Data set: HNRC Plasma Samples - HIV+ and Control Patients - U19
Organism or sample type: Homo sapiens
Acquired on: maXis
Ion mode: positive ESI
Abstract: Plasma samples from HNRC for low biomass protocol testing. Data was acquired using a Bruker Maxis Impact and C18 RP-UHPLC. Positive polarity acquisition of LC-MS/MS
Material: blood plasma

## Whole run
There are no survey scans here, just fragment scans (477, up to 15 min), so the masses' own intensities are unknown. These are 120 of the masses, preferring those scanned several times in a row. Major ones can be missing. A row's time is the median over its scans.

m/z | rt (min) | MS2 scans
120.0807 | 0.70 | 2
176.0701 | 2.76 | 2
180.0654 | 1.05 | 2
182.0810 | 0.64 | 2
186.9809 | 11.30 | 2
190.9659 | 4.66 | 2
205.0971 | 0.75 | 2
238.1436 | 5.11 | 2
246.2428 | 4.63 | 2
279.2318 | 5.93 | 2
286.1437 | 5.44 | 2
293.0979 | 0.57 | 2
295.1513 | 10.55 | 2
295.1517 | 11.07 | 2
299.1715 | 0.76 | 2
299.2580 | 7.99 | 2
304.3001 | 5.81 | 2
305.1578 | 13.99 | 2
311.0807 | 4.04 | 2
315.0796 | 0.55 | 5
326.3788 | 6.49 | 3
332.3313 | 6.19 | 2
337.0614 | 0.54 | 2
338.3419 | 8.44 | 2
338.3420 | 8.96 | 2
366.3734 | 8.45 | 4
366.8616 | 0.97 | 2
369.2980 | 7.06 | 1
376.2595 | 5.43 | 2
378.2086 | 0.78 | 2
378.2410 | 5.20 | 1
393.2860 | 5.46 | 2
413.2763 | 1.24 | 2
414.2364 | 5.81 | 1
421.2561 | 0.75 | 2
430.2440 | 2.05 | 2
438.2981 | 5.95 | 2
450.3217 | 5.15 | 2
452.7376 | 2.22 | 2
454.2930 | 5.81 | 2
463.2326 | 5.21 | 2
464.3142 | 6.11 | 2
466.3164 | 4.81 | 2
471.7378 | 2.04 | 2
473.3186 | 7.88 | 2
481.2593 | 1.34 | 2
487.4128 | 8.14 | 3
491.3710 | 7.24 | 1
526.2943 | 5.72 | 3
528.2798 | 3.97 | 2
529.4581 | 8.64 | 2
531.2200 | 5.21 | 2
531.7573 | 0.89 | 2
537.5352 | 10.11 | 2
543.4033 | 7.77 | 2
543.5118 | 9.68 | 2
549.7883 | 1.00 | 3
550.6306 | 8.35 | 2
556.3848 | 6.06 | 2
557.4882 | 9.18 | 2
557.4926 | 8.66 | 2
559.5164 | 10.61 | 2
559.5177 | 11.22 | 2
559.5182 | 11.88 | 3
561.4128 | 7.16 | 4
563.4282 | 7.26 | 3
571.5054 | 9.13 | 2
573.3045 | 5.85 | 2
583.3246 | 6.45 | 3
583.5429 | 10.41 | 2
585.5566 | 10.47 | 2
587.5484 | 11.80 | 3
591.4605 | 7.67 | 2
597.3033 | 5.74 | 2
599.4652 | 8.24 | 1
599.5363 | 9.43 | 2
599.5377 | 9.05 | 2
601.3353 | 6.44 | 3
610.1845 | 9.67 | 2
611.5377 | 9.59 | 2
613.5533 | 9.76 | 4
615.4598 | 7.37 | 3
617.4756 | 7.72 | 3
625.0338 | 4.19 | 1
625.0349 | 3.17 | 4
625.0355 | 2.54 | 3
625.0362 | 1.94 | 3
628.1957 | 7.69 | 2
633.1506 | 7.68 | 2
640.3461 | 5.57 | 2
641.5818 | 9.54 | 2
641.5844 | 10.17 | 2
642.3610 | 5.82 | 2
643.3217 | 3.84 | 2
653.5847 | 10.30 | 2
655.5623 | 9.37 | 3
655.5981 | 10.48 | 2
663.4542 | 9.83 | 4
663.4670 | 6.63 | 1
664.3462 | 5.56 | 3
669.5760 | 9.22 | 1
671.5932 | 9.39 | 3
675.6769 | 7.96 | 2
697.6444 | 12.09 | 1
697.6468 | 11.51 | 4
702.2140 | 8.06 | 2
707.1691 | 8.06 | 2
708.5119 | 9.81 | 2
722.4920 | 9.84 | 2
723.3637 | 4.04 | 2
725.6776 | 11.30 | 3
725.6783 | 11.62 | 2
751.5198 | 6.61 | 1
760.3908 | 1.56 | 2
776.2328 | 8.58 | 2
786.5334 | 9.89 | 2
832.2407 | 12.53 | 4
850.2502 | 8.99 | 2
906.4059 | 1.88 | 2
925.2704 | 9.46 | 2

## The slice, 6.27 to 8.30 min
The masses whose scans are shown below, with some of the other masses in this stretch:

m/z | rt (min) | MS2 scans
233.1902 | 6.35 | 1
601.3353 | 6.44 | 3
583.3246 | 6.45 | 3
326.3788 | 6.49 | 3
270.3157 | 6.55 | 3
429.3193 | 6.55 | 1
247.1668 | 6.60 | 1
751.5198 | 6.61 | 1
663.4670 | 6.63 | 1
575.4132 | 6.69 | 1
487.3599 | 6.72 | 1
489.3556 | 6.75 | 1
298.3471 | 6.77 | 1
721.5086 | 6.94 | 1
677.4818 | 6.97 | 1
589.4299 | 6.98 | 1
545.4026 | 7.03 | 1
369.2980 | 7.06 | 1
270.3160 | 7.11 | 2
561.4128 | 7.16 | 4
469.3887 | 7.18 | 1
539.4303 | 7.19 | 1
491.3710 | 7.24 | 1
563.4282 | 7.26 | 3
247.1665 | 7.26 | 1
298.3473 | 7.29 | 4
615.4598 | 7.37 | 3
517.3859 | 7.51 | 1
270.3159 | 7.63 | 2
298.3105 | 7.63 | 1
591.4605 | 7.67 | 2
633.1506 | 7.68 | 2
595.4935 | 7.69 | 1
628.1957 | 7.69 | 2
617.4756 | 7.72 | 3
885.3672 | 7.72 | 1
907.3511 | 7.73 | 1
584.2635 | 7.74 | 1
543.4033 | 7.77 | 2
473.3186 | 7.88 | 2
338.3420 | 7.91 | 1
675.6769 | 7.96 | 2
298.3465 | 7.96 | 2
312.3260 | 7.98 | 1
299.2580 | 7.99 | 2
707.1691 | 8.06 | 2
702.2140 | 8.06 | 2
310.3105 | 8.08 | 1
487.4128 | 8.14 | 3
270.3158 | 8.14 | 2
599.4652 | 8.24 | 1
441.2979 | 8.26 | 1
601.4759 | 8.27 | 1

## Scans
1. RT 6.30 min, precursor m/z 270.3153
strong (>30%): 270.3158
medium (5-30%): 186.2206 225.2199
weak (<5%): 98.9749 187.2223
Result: Composition C18H40N+; not identified further. Estimated probability 0.99. Class: Organonitrogen compounds.
Annotated peaks: 186.2206 C12H28N+ (loss of C6H12) | 270.3158 C18H40N+ (precursor)

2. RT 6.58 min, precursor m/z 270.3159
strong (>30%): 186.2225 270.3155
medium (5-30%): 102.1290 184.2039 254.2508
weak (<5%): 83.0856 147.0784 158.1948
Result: Best ion formula, uncertain: C18H40N+. Estimated probability 0.88. Class: Organonitrogen compounds. A better scan would help confirm this.
Annotated peaks: 83.0856 C6H11+ | 186.2225 C12H28N+ (loss of C6H12) | 270.3155 C18H40N+ (precursor)

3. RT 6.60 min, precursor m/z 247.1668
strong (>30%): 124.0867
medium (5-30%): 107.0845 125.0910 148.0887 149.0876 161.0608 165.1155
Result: Best ion formula, uncertain: C12H19N6+. The call may need more than this one scan. Estimated probability 0.66.
Annotated peaks: 107.0845 C8H11+ | 124.0867 C6H10N3+

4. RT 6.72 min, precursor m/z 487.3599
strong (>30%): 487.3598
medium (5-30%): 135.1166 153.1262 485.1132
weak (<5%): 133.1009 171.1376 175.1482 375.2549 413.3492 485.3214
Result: By mass alone: 171.1376 C10H19O2+, 135.1166 C10H15+, 133.1009 C10H13+.

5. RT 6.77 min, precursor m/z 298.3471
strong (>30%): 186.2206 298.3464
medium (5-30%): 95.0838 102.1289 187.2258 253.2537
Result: Composition C20H44N+; not identified further. Estimated probability 0.99. Class: Organonitrogen compounds.
Annotated peaks: 186.2206 C12H28N+ | 298.3464 C20H44N+ (precursor)

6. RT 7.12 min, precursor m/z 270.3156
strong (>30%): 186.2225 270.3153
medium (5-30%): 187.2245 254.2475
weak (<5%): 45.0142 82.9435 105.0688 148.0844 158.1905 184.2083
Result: Best ion formula, uncertain: C18H40N+. The call may need more than this one scan.

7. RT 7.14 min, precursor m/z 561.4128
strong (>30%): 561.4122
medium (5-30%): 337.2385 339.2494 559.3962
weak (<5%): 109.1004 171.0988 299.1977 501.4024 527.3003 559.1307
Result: Formula candidates: C32H58NaO6+ 0.18.

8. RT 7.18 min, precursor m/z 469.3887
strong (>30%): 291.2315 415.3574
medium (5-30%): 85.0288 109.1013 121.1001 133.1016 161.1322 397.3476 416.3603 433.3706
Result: Best ion formula, uncertain: C28H53O5+. Estimated probability 0.71.
Annotated peaks: 85.0288 C4H5O2+ | 109.1013 C8H13+ | 121.1001 C9H13+ | 133.1016 C10H13+ | 161.1322 C12H17+ | 397.3476 C28H45O+ | 415.3574 C28H47O2+ (loss of 3 H2O)

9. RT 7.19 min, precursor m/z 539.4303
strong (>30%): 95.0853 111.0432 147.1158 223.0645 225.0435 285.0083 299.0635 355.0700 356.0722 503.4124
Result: By mass alone: 95.0853 C7H11+.

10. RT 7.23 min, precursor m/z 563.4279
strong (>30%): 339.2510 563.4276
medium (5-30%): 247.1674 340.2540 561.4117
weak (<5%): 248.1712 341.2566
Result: Best ion formula, uncertain: C32H60NaO6+. Estimated probability 0.59.
Annotated peaks: 247.1674 C14H24NaO2+ | 339.2510 C18H36NaO4+ | 563.4276 C32H60NaO6+ (precursor)

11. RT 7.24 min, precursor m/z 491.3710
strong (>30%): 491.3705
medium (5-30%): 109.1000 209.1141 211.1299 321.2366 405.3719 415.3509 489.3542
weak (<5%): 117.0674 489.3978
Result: Best ion formula, uncertain: C28H52NaO5+. This ion alone may not settle the call.

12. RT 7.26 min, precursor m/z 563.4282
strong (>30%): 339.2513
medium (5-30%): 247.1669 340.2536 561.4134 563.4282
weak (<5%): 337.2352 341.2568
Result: Best ion formula, uncertain: C32H60NaO6+. Estimated probability 0.59.
Annotated peaks: 247.1669 C14H24NaO2+ | 563.4282 C32H60NaO6+ (precursor)

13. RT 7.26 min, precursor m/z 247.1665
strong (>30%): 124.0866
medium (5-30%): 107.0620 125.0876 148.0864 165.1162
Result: Best ion formula, uncertain: C12H19N6+. Estimated probability 0.74.
Annotated peaks: 124.0866 C6H10N3+ | 148.0864 C8H10N3+ (loss of C4H9N3)

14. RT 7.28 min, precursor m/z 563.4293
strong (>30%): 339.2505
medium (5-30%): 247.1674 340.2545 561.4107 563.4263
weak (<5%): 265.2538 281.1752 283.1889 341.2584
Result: C32H60NaO6+; most likely C32H60O6 as [M+Na]+. No structure assigned. Estimated probability 0.77.
Annotated peaks: 247.1674 C14H24NaO2+ | 339.2505 C18H36NaO4+ | 563.4263 C32H60NaO6+ (precursor)

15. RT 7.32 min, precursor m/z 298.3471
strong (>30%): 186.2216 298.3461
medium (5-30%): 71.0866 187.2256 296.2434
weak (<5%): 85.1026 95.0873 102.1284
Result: C20H44N+; most likely C20H44N as [M]+. No structure assigned. Estimated probability 0.82. Class: Organonitrogen compounds. A better scan would help confirm this.
Chance of each structure for C20H44N [M]+: Octyl-decyl-dimethylammonium, CCCCCCCCCC[N+](C)(C)CCCCCCCC, p=0.41 | none of these, p=0.59
Annotated peaks: 102.1284 C6H16N+ | 186.2216 C12H28N+ | 298.3461 C20H44N+ (precursor)

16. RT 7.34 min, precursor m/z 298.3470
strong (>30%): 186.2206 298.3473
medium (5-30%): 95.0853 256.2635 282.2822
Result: C20H44N+; most likely C20H44N as [M]+. No structure assigned. Estimated probability 0.83. Class: Organonitrogen compounds. A better scan would help confirm this.
Chance of each structure for C20H44N [M]+: Octyl-decyl-dimethylammonium, CCCCCCCCCC[N+](C)(C)CCCCCCCC, p=0.41 | none of these, p=0.59
Annotated peaks: 186.2206 C12H28N+ | 298.3473 C20H44N+ (precursor)

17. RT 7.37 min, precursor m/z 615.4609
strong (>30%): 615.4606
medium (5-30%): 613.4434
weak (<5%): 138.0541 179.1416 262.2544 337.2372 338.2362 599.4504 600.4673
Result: Best ion formula, uncertain: C36H64NaO6+. A better scan would help confirm this.

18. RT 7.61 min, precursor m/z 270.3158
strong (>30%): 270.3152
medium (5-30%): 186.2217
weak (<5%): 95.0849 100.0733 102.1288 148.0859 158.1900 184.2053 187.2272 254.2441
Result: Composition C18H40N+; not identified further. Estimated probability 1.00. Class: Organonitrogen compounds.
Annotated peaks: 158.1900 C10H24N+ | 184.2053 C12H26N+ (loss of C6H14) | 186.2217 C12H28N+ (loss of C6H12) | 270.3152 C18H40N+ (precursor)

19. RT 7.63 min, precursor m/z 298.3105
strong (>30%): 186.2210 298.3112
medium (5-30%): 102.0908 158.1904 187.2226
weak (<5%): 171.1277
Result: Composition C19H40NO+; not identified further. Estimated probability 1.00.
Chance of each structure for C19H39NO [M+H]+: N-decylnonanamide, CCCCCCCCCCNC(=O)CCCCCCCC, p=0.13 | N-decyl-7-methyloctanamide, CCCCCCCCCCNC(=O)CCCCCC(C)C, p=0.07 | none of these, p=0.80
Annotated peaks: 102.0908 C5H12NO+ | 158.1904 C10H24N+ | 186.2210 C12H28N+ | 298.3112 C19H40NO+ (precursor)

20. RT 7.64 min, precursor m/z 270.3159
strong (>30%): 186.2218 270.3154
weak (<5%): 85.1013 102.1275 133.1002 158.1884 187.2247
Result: Composition C18H40N+; not identified further. Estimated probability 1.00. Class: Organonitrogen compounds.
Annotated peaks: 85.1013 C6H13+ | 102.1275 C6H16N+ | 186.2218 C12H28N+ (loss of C6H12) | 270.3154 C18H40N+ (precursor)

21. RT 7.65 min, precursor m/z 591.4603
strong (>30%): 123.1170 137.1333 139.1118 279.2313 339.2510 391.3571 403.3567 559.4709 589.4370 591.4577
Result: By mass alone: 139.1118 C9H15O+, 123.1170 C9H15+.

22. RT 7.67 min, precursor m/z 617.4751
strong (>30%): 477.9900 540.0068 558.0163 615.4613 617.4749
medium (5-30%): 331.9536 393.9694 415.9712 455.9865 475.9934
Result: Best ion formula, uncertain: C36H66NaO6+. This ion alone may not settle the call. Much of the strong signal is not assigned to this ion.

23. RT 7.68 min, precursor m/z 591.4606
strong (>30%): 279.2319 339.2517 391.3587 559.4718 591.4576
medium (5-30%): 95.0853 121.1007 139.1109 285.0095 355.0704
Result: By mass alone: 121.1007 C9H13+, 95.0853 C7H11+.

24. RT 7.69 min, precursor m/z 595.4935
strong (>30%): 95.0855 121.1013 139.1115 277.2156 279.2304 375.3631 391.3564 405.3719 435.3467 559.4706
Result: C36H67O6+; most likely C36H66O6 as [M+H]+. No structure assigned. Estimated probability 0.70.
Chance of each structure for C36H66O6 [M+H]+: 13,24-dioxohexatriacontanedioic acid, O=C(O)CCCCCCCCCCCC(=O)CCCCCCCCCCC(=O)CCCCCCCCCCCC(=O)O, p=0.04 | CCCCCCC(O)CC=CCCCCCCC(C(=O)O)C(=CCCCCCCCCO)CCCCCCCC(=O)O, p=0.03 | none of these, p=0.93
Annotated peaks: 95.0855 C7H11+ | 121.1013 C9H13+ | 139.1115 C9H15O+ | 277.2156 C18H29O2+ | 375.3631 C26H47O+ | 391.3564 C26H47O2+ | 405.3719 C27H49O2+ | 435.3467 C27H47O4+ | 559.4706 C36H63O4+ (loss of 2 H2O)

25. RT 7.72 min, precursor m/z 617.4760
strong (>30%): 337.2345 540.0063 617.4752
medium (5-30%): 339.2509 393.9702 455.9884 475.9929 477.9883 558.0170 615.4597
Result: Comes out with scan 24, and the two masses fit one molecule, C36H66O6, as [M+H]+ there and [M+Na]+ here. So this ion is probably C36H66NaO6+.

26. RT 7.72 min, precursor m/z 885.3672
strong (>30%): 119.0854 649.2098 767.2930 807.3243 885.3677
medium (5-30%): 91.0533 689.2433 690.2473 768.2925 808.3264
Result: [M+H]+ of C53H58O8P2; best candidate, uncertain: CC(C)(c1ccccc1)c1ccc(OP2(=O)OCC3(CO2)COP(=O)(Oc2ccc(C(C)(C)c4ccccc4)cc2C(C)(C)c2ccccc2)OC3)c(C(C)(C)c2ccccc2)c1. Estimated probability 0.54.
Chance of each structure for C53H58O8P2 [M+H]+: CC(C)(c1ccccc1)c1ccc(OP2(=O)OCC3(CO2)COP(=O)(Oc2ccc(C(C)(C)c4ccccc4)cc2C(C)(C)c2ccccc2)OC3)c(C(C)(C)c2ccccc2)c1, p=0.54 | none of these, p=0.46
Annotated peaks: 91.0533 C7H7+ | 119.0854 C9H11+ | 649.2098 C35H39O8P2+ | 767.2930 C51H44O5P+ | 768.2925 C51H46O3P2+• | 808.3264 C47H54O8P2+• | 885.3677 C53H59O8P2+ (precursor)

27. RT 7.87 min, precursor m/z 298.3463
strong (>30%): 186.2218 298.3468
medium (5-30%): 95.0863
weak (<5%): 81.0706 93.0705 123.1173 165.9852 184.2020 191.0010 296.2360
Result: Composition C20H44N+; not identified further. A better scan would help confirm this. Estimated probability 0.91.
Annotated peaks: 186.2218 C12H28N+ | 298.3468 C20H44N+ (precursor)

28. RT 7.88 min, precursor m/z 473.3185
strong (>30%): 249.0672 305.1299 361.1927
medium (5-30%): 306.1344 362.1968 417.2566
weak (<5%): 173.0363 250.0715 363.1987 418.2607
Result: C29H46O3P+; most likely C29H45O3P as [M+H]+. No structure assigned. Estimated probability 0.94. Class: Benzene and substituted derivatives.
Chance of each structure for C29H45O3P [M+H]+: CC(C)(C)c1ccc(OP(C)(=O)Oc2ccc(C(C)(C)C)cc2C(C)(C)C)c(C(C)(C)C)c1, p=0.25 | bis(2,4-ditert-butylphenyl) methyl phosphite, COP(Oc1ccc(C(C)(C)C)cc1C(C)(C)C)Oc1ccc(C(C)(C)C)cc1C(C)(C)C, p=0.14 | Cc1cc(C(C)(C)C)c(OP(O)Oc2ccc(C(C)(C)C)cc2C(C)(C)C)c(C(C)(C)C)c1, p=0.11 | none of these, p=0.50
Annotated peaks: 249.0672 C13H14O3P+ | 305.1299 C17H22O3P+ | 361.1927 C21H30O3P+ | 417.2566 C25H38O3P+ (loss of C4H8)

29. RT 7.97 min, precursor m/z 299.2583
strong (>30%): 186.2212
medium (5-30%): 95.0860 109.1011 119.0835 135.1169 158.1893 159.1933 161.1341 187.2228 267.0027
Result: Best ion formula, uncertain: C18H35O3+.

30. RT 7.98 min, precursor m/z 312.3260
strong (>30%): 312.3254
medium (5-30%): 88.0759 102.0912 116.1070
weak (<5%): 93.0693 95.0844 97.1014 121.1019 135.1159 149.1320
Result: C20H42NO+; most likely C20H41NO as [M+H]+. No structure assigned. Estimated probability 0.78. Class: Fatty Acyls.
Annotated peaks: 88.0759 C4H10NO+ | 93.0693 C7H9+ | 97.1014 C7H13+ | 102.0912 C5H12NO+ | 116.1070 C6H14NO+ | 121.1019 C9H13+ | 135.1159 C10H15+ | 149.1320 C11H17+ | 312.3254 C20H42NO+ (precursor)

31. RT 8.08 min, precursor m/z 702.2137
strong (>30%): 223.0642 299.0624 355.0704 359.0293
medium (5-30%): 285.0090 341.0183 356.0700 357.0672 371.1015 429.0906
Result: Reads as siloxane background ion. Estimated probability 0.95.

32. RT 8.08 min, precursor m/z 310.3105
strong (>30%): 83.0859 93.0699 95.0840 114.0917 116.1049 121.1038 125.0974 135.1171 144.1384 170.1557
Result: Best ion formula, uncertain: C20H40NO+.

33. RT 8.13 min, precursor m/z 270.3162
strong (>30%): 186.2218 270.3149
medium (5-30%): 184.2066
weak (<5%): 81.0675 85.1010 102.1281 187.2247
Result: Composition C18H40N+; not identified further. Estimated probability 1.00. Class: Organonitrogen compounds.
Annotated peaks: 85.1010 C6H13+ | 102.1281 C6H16N+ | 184.2066 C12H26N+ (loss of C6H14) | 186.2218 C12H28N+ (loss of C6H12) | 270.3149 C18H40N+ (precursor)

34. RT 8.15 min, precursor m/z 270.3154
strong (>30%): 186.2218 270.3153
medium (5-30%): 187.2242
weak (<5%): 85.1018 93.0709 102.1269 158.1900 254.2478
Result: Composition C18H40N+; not identified further. Estimated probability 1.00. Class: Organonitrogen compounds.
Annotated peaks: 85.1018 C6H13+ | 102.1269 C6H16N+ | 158.1900 C10H24N+ | 186.2218 C12H28N+ (loss of C6H12) | 270.3153 C18H40N+ (precursor)

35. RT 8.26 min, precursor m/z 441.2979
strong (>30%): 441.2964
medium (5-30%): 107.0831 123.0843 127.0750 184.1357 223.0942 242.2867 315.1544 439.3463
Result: Best ion formula, uncertain: C26H42NaO4+.

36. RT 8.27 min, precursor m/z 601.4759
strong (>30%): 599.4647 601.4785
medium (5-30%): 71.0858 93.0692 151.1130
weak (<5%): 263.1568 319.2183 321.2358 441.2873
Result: By mass alone: 93.0692 C7H9+, 71.0858 C5H11+.

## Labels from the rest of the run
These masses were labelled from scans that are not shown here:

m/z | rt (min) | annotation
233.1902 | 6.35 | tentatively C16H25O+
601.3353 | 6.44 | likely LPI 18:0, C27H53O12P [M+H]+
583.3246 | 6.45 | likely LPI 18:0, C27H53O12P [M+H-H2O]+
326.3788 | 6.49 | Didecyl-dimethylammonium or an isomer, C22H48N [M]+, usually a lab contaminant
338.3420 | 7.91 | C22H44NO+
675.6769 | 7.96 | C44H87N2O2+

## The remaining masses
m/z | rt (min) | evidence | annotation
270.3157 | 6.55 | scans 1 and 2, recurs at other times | C18H40N+ (perhaps background, or a peak's tail)
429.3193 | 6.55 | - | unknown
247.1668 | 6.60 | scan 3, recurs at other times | tentatively C12H19N6+ (perhaps background, or a peak's tail)
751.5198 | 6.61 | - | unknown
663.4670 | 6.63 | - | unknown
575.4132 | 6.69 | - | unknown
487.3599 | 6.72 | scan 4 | unknown
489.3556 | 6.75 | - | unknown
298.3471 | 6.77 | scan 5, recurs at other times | C20H44N+ (perhaps background, or a peak's tail)
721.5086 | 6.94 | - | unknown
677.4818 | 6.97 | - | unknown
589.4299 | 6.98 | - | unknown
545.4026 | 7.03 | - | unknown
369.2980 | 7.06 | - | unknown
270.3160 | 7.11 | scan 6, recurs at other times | tentatively C18H40N+ (perhaps background, or a peak's tail)
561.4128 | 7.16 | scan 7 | unknown
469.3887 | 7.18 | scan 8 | tentatively C28H53O5+
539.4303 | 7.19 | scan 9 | unknown
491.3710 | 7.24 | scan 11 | tentatively C28H52NaO5+
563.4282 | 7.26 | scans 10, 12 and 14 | probably C32H60O6 [M+Na]+
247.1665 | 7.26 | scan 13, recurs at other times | tentatively C12H19N6+ (perhaps background, or a peak's tail)
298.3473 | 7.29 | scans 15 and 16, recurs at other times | probably C20H44N [M]+ (perhaps background, or a peak's tail)
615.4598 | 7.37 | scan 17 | tentatively C36H64NaO6+
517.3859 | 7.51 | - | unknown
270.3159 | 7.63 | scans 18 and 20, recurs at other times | C18H40N+ (perhaps background, or a peak's tail)
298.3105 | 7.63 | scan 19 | C19H40NO+
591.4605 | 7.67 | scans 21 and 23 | unknown
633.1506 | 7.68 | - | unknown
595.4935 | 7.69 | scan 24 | probably C36H66O6 [M+H]+
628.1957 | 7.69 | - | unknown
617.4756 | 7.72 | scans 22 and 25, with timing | probably [M+Na]+ of the molecule that gives 595.4935 (C36H66O6)
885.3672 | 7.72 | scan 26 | tentatively CC(C)(c1ccccc1)c1ccc(OP2(=O)OCC3(CO2)COP(=O)(Oc2ccc(C(C)(C)c4ccccc4)cc2C(C)(C)c2ccccc2)OC3)c(C(C)(C)c2ccccc2)c1, C53H58O8P2 [M+H]+, usually a lab contaminant
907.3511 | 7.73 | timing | probably [M+Na]+ of the molecule that gives 885.3672 (C53H58O8P2), usually a lab contaminant
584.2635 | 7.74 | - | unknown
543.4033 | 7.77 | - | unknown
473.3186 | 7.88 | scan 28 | probably C29H45O3P [M+H]+
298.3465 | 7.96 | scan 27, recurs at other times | probably C20H44N+ (perhaps background, or a peak's tail)
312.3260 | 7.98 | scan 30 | probably C20H41NO [M+H]+
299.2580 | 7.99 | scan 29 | tentatively C18H35O3+
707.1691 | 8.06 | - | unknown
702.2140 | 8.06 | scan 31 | probably a siloxane background ion
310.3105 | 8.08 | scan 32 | tentatively C20H40NO+
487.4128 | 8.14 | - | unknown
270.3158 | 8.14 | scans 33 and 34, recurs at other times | C18H40N+ (perhaps background, or a peak's tail)
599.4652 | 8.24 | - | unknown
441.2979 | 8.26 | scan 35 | tentatively C26H42NaO4+
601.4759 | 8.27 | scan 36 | unknown

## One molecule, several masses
- At 7.69 min, 2 masses probably come from one molecule, C36H66O6: 595.4935 [M+H]+ and 617.4756 [M+Na]+.
- At 7.72 min, 2 masses probably come from one molecule, tentatively CC(C)(c1ccccc1)c1ccc(OP2(=O)OCC3(CO2)COP(=O)(Oc2ccc(C(C)(C)c4ccccc4)cc2C(C)(C)c2ccccc2)OC3)c(C(C)(C)c2ccccc2)c1 (C53H58O8P2), usually a lab contaminant: 885.3672 [M+H]+ and 907.3511 [M+Na]+.